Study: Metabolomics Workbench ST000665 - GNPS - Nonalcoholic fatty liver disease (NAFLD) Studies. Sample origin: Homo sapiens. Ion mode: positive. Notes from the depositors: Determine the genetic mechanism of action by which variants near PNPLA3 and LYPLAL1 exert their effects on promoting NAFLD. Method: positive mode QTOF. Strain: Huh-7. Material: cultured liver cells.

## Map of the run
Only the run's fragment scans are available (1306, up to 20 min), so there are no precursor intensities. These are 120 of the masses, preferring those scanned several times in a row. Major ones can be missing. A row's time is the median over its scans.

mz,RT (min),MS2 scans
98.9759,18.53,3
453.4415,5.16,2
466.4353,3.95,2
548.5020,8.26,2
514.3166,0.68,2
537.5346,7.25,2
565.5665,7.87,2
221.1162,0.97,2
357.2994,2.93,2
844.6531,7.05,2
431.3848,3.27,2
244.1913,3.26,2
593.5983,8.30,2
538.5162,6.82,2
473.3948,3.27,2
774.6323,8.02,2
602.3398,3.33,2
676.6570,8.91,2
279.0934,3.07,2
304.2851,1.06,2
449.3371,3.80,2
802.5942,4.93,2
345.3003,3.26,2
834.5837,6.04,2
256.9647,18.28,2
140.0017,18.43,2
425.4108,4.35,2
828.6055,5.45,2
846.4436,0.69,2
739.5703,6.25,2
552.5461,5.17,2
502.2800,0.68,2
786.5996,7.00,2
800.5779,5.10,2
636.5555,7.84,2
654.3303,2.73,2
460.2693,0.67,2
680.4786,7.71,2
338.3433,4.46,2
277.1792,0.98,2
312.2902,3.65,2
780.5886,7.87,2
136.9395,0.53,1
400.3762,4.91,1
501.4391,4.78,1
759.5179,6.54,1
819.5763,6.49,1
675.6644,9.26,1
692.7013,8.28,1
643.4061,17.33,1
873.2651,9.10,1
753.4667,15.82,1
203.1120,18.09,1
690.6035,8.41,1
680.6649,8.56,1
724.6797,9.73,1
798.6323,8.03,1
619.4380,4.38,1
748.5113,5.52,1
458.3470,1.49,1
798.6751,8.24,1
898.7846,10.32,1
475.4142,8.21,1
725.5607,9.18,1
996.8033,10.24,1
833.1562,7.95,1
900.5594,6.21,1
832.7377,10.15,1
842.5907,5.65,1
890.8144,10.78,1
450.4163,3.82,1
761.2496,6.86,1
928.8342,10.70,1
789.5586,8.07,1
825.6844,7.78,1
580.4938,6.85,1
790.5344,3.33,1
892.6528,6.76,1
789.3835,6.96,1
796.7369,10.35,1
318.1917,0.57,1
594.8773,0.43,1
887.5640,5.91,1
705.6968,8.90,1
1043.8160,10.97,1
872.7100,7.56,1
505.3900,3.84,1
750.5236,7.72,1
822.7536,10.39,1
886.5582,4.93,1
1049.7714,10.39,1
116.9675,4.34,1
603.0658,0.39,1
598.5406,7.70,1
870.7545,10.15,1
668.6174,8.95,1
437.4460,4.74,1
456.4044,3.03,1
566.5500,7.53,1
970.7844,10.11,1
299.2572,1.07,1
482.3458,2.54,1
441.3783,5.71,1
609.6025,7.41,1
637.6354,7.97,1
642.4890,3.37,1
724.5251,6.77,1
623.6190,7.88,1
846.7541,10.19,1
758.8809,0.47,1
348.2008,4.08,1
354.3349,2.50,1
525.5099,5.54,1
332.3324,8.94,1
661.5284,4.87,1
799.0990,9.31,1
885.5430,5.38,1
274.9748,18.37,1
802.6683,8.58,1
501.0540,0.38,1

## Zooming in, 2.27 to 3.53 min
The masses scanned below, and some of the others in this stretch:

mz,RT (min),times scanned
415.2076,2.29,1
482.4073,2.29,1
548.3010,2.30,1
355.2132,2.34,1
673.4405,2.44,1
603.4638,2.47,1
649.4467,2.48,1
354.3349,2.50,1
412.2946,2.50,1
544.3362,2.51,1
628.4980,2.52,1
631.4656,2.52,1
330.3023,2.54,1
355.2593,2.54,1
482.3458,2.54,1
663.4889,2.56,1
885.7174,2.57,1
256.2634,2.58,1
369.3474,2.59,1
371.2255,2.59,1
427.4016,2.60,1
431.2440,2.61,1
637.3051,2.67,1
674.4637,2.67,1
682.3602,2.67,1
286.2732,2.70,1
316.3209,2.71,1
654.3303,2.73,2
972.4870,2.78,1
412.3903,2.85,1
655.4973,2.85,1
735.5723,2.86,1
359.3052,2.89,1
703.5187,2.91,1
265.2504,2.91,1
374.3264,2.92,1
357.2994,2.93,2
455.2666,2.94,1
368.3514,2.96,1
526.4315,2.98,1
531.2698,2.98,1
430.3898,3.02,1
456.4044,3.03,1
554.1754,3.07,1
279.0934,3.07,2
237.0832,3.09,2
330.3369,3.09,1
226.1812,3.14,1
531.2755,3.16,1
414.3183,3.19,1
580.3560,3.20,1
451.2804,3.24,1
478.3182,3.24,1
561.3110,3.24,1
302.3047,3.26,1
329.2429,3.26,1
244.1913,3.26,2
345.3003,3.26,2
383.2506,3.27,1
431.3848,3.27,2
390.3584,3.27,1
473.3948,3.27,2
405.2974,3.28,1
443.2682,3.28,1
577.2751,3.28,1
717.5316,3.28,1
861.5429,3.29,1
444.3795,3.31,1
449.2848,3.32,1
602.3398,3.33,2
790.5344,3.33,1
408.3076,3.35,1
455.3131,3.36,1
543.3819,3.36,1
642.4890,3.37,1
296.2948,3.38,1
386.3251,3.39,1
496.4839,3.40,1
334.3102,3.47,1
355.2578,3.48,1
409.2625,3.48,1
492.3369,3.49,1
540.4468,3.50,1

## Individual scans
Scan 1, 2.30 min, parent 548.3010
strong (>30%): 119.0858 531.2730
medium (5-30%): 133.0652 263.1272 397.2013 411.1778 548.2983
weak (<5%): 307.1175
Likely formula C33H38O6 ([M+NH4]+, ion C33H42NO6+). Confidence 0.90.
Peaks:
548.2983 precursor
531.2730 C33H39O6+ (NH3 lost)
397.2013 C24H29O5+
307.1175 C16H19O6+
263.1272 C15H19O4+
133.0652 C9H9O+
119.0858 C9H11+

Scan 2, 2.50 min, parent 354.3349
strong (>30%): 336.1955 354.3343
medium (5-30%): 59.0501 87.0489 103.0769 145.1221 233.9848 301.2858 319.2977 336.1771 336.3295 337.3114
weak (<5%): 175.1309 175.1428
Losses from the precursor: H2O + NH3 to 319.2977. Small ions: 59.0501 C3H7O+. Formula: undetermined. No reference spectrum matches.

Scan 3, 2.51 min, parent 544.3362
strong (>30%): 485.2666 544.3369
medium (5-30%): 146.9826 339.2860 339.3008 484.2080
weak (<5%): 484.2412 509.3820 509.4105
Losses from the precursor: C3H9N to 485.2666. Tentative formulas, best first: C26H52NNaO7P+ 0.51. Top candidate: [M+Na]+ of C26H52NO7P. Under C26H52NNaO7P+: assigned ions: 485.2666 C23H43NaO7P+, 339.2860 C19H40NaO3+, 146.9826 C2H5NaO4P+. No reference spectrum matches.

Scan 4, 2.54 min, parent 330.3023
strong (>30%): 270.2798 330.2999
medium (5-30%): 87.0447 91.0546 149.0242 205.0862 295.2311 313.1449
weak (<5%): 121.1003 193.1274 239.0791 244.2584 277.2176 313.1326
Small ions: 91.0546 C7H7+, 87.0447 C4H7O2+. Commonly read as 91.0546 (benzyl or tropylium), though other structures fit. Formula: undetermined. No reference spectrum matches.

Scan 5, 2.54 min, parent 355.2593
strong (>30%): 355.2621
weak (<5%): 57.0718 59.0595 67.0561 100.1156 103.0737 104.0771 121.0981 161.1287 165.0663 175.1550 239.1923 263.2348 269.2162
Best ion formula, uncertain: C22H36NaO2+. This ion alone may not settle the call.

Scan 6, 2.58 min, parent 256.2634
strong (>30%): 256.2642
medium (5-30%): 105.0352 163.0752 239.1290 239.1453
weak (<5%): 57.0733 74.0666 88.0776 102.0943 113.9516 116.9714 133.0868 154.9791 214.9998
Formula: undetermined. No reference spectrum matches.

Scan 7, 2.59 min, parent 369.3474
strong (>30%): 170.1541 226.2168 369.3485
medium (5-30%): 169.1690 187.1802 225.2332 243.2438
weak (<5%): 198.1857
Composition C22H45N2O2+; not identified further. Confidence 1.00. Likely class: Fatty Acyls.
Peaks:
369.3485 precursor
243.2438 C14H31N2O+
226.2168 C14H28NO+
225.2332 C14H29N2+
198.1857 C12H24NO+
187.1802 C10H23N2O+
170.1541 C10H20NO+

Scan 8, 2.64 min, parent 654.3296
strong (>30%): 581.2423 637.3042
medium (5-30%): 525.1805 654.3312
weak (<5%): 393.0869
[M+NH4]+ of C33H50O8P2; a weak lead is CC(C)(C)c1ccc(OP2(=O)OCC3(CO2)COP(=O)(Oc2ccc(C(C)(C)C)cc2C(C)(C)C)OC3)c(C(C)(C)C)c1 or something close to it. Confidence 0.51.
Peaks:
654.3312 precursor
637.3042 C33H51O8P2+ (NH3 lost)
581.2423 C29H43O8P2+ (C4H11N lost)
525.1805 C25H35O8P2+
393.0869 C15H23O8P2+
Candidates for C33H50O8P2 [M+NH4]+, with the chance of each:
CC(C)(C)c1ccc(OP2(=O)OCC3(CO2)COP(=O)(Oc2ccc(C(C)(C)C)cc2C(C)(C)C)OC3)c(C(C)(C)C)c1: 39%
something else: 61%

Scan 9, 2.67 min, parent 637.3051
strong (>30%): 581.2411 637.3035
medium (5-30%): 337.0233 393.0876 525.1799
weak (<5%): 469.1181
Elutes with scan 8, and the two masses fit one molecule, C33H50O8P2, as [M+NH4]+ there and [M+H]+ here. So this ion is probably C33H51O8P2+.
Peaks:
637.3035 precursor
581.2411 C29H43O8P2+ (C4H8 lost)
525.1799 C25H35O8P2+
469.1181 C21H27O8P2+
393.0876 C15H23O8P2+
337.0233 C11H15O8P2+

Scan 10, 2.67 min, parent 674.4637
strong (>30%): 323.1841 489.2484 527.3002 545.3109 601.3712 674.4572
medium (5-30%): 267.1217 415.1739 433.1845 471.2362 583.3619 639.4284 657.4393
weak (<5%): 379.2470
Losses from the precursor: NH3 to 657.4393, H2O + NH3 to 639.4284. Formula: undetermined. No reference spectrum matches.

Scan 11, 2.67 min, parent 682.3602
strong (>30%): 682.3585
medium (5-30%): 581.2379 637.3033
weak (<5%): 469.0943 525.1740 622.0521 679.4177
Losses from the precursor: C2H7N to 637.3033. Tentative formulas, best first: C38H52NO10+ 0.08. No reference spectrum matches.

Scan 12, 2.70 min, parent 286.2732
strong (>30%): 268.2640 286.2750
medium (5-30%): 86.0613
Likely formula C17H35NO2 ([M+H]+, ion C17H36NO2+). Confidence 0.90.
Peaks:
286.2750 precursor
268.2640 C17H34NO+ (H2O lost)
86.0613 C4H8NO+

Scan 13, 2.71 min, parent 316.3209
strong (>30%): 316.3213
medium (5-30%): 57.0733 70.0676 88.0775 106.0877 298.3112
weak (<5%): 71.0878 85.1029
Best ion formula, uncertain: C19H42NO2+. This spectrum alone may not be enough to confirm it.

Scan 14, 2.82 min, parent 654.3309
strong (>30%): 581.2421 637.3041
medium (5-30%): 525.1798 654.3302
Tentatively CC(C)(C)c1ccc(OP2(=O)OCC3(CO2)COP(=O)(Oc2ccc(C(C)(C)C)cc2C(C)(C)C)OC3)c(C(C)(C)C)c1 (C33H50O8P2, [M+NH4]+). Confidence 0.63.
Peaks:
654.3302 precursor
637.3041 C33H51O8P2+ (NH3 lost)
581.2421 C29H43O8P2+ (C4H11N lost)
525.1798 C25H35O8P2+
Candidates for C33H50O8P2 [M+NH4]+, with the chance of each:
CC(C)(C)c1ccc(OP2(=O)OCC3(CO2)COP(=O)(Oc2ccc(C(C)(C)C)cc2C(C)(C)C)OC3)c(C(C)(C)C)c1: 63%
something else: 37%

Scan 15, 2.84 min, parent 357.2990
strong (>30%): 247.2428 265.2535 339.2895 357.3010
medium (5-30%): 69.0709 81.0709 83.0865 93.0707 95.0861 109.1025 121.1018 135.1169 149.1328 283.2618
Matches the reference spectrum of MG 18:1: C21H40O4, ion [M+H]+. (monoacylglycerol).
Peaks:
357.3010 precursor
339.2895 C21H39O3+ (H2O lost)
283.2618 C18H35O2+ (C3H6O2 lost)
265.2535 C18H33O+ (C3H8O3 lost)
247.2428 C18H31+
149.1328 C11H17+
135.1169 C10H15+
121.1018 C9H13+
109.1025 C8H13+
95.0861 C7H11+
93.0707 C7H9+
83.0865 C6H11+
81.0709 C6H9+
69.0709 C5H9+

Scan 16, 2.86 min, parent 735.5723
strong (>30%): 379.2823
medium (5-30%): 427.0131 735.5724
Comes out with scan 15, and together they fit one molecule, C21H40O4, as [M+H]+ there and [2M+Na]+ here. Probably MG 18:1, C21H40O4, as [2M+Na]+. This ion alone may not settle the call. Confidence 0.90.

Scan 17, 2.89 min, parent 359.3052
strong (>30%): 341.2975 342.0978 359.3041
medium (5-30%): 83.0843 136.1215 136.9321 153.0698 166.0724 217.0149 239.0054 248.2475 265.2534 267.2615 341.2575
Losses from the precursor: H2O to 341.2975. Formula: undetermined. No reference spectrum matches.

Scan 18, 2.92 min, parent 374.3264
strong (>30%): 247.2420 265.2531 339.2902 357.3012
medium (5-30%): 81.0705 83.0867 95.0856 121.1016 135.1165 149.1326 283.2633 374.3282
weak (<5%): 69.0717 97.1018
Elutes with scan 15, and together they fit one molecule, C21H40O4, as [M+H]+ there and [M+NH4]+ here. [M+NH4]+ of MG 18:1, C21H40O4. Confidence 0.91.
Peaks:
374.3282 precursor
357.3012 C21H41O4+ (NH3 lost)
339.2902 C21H39O3+ (H2O + NH3 lost)
283.2633 C18H35O2+ (C3H9NO2 lost)
265.2531 C18H33O+
247.2420 C18H31+
149.1326 C11H17+
135.1165 C10H15+
121.1016 C9H13+
97.1018 C7H13+
95.0856 C7H11+
83.0867 C6H11+
81.0705 C6H9+

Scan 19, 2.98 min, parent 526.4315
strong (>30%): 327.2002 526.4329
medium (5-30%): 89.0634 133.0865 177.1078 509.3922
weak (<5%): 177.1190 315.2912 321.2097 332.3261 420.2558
Likely formula C27H56O8 ([M+NH4]+, ion C27H60NO8+). Confidence 0.94.
Peaks:
526.4329 precursor
327.2002 C14H31O8+
Candidates for C27H56O8 [M+NH4]+, with the chance of each:
CCCCCCCCCCCCCOCCOCCOCCOCCOCCOCCOCCO: 12%
CCCCCCCCCCCC(C)OCCOCCOCCOCCOCCOCCOCCO (in silico): 5%
something else: 83%

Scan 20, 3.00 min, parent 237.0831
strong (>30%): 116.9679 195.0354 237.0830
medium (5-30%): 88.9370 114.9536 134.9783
Reads as inorganic or metal-containing ion. Confidence 0.93.

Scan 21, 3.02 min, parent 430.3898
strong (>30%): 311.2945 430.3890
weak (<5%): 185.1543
Best ion formula, uncertain: C25H52NO4+. Confidence 0.82. Likely class: Fatty Acyls.
Peaks:
430.3890 precursor
311.2945 C20H39O2+
185.1543 C11H21O2+

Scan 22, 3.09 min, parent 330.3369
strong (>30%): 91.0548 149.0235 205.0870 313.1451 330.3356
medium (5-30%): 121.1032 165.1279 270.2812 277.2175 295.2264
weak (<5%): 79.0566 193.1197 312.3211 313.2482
Best ion formula, uncertain: C20H44NO2+. Much of the strong signal is not assigned to this ion.

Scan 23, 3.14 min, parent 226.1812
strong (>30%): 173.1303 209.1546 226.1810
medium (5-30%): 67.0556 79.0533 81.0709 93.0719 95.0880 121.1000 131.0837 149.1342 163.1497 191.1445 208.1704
Best ion formula, uncertain: C13H24NO2+. This ion alone may not settle the call.

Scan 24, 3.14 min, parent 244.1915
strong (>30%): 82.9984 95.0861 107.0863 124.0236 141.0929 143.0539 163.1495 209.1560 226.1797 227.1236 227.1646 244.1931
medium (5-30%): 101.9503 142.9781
Best ion formula, uncertain: C13H26NO3+.

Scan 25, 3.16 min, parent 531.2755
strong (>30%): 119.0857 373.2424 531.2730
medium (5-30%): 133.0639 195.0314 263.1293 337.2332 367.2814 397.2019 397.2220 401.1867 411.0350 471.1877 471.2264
Small ions: 119.0857 C9H11+. Formula: undetermined. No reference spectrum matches.

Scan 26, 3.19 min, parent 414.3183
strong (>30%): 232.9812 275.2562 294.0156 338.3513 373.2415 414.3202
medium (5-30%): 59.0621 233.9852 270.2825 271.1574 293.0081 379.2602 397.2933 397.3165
Losses from the precursor: NH3 to 397.2933. Formula: undetermined. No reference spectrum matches.

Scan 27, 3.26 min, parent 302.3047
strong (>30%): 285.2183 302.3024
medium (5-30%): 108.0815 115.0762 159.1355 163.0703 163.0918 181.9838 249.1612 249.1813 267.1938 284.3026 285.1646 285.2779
Losses from the precursor: NH3 to 285.2779. Formula: undetermined. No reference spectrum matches.

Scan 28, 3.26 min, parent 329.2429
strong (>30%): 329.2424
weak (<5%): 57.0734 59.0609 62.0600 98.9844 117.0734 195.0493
Small ions: 62.0600 C2H8NO+, 59.0609 C2H7N2+. Formula: undetermined. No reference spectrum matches.

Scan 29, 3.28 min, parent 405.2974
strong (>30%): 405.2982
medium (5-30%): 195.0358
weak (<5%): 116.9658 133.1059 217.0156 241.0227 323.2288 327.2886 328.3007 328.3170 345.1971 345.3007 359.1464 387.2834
Composition C23H42NaO4+; not identified further. This ion alone may not settle the call.

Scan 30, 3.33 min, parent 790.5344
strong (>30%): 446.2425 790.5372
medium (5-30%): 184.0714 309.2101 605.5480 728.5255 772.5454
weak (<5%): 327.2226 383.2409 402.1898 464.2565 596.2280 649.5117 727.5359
Best ion formula, uncertain: C45H77NO8P+. Confidence 0.59.
Peaks:
790.5372 precursor
605.5480 C39H73O4+
464.2565 C25H39NO5P+
446.2425 C22H39O7P+•
309.2101 C21H27NO+•

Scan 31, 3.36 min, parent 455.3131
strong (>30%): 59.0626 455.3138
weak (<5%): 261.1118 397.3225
Best ion formula, uncertain: C27H44NaO4+. This ion alone may not settle the call.

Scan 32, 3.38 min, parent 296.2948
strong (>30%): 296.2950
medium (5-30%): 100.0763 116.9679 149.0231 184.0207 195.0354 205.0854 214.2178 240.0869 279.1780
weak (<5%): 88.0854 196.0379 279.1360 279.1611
Small ions: 100.0763 C5H10NO+. Formula: undetermined. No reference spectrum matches.

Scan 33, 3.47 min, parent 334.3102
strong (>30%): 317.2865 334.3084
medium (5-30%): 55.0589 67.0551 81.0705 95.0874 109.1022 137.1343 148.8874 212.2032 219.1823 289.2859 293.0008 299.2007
Best ion formula, uncertain: C22H40NO+. A better scan would help confirm this. Confidence 0.84.
Peaks:
334.3084 precursor
317.2865 C22H37O+ (NH3 lost)
109.1022 C8H13+
81.0705 C6H9+
67.0551 C5H7+

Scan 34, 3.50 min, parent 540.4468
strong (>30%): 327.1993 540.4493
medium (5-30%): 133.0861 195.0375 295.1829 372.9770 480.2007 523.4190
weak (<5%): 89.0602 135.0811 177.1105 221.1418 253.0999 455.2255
Likely formula C28H58O8 ([M+NH4]+, ion C28H62NO8+).

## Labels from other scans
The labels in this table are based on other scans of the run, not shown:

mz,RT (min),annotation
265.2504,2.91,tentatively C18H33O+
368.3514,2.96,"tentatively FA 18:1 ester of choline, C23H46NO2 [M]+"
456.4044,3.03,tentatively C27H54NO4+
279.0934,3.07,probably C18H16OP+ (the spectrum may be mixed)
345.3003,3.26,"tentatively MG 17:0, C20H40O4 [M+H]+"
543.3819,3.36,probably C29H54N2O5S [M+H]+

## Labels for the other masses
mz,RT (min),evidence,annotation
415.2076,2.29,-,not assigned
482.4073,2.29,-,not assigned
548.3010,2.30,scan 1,probably C33H38O6 [M+NH4]+
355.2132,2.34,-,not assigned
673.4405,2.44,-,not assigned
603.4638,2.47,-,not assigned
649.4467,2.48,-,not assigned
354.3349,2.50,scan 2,not assigned
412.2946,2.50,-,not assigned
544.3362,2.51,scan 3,not assigned
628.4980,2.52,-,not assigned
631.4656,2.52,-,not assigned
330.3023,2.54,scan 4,not assigned
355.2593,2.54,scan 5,tentatively C22H36NaO2+
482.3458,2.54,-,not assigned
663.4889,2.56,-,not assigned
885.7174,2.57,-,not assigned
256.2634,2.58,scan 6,not assigned
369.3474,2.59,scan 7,C22H45N2O2+
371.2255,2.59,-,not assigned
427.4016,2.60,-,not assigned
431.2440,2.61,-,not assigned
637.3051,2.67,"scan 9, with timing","probably [M+H]+ of the molecule that gives 654.3303 (C33H50O8P2), usually a lab contaminant"
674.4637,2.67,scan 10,not assigned
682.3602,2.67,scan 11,not assigned
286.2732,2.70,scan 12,probably C17H35NO2 [M+H]+
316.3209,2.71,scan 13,tentatively C19H42NO2+
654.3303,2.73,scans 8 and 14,"tentatively CC(C)(C)c1ccc(OP2(=O)OCC3(CO2)COP(=O)(Oc2ccc(C(C)(C)C)cc2C(C)(C)C)OC3)c(C(C)(C)C)c1 or an isomer, C33H50O8P2 [M+NH4]+, usually a lab contaminant"
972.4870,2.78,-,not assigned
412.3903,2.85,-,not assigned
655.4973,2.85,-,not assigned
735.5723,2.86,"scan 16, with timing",probably [2M+Na]+ of the molecule that gives 357.2994 (putatively MG 18:1)
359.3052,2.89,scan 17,not assigned
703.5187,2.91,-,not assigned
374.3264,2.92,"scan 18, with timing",probably [M+NH4]+ of the molecule that gives 357.2994 (putatively MG 18:1)
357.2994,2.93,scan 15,"putatively MG 18:1, C21H40O4 [M+H]+"
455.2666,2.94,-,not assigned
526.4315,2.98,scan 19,probably C27H56O8 [M+NH4]+
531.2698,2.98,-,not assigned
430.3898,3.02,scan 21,tentatively C25H52NO4+
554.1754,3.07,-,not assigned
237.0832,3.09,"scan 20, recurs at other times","probably an inorganic or metal-containing ion (perhaps background, or a peak's tail)"
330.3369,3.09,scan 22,tentatively C20H44NO2+ (the spectrum may be mixed)
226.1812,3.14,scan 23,tentatively C13H24NO2+
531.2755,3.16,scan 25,not assigned
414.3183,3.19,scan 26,not assigned
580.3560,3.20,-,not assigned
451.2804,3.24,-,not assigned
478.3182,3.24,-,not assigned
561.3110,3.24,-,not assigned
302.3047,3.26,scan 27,not assigned
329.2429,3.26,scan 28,not assigned
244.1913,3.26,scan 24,tentatively C13H26NO3+
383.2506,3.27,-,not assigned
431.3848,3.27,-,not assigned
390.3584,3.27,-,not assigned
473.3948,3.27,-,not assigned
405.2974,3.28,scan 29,probably C23H42NaO4+
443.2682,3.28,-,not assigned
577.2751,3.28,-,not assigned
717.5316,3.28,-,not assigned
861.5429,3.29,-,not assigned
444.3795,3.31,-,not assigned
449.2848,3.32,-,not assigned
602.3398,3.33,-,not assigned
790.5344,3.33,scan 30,tentatively C45H77NO8P+
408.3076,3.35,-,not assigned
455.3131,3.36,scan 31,tentatively C27H44NaO4+
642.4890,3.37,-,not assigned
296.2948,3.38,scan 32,not assigned
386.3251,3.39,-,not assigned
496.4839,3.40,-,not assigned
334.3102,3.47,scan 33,tentatively C22H40NO+
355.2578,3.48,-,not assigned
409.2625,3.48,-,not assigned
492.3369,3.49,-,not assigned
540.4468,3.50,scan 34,probably C28H58O8 [M+NH4]+

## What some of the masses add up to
- At 2.73 min, 2 masses probably come from one molecule, tentatively CC(C)(C)c1ccc(OP2(=O)OCC3(CO2)COP(=O)(Oc2ccc(C(C)(C)C)cc2C(C)(C)C)OC3)c(C(C)(C)C)c1 or an isomer (C33H50O8P2), usually a lab contaminant: 654.3303 [M+NH4]+ and 637.3051 [M+H]+.
- At 2.93 min, 3 masses probably come from one molecule, putatively MG 18:1 (C21H40O4): 357.2994 [M+H]+, 374.3264 [M+NH4]+ and 735.5723 [2M+Na]+.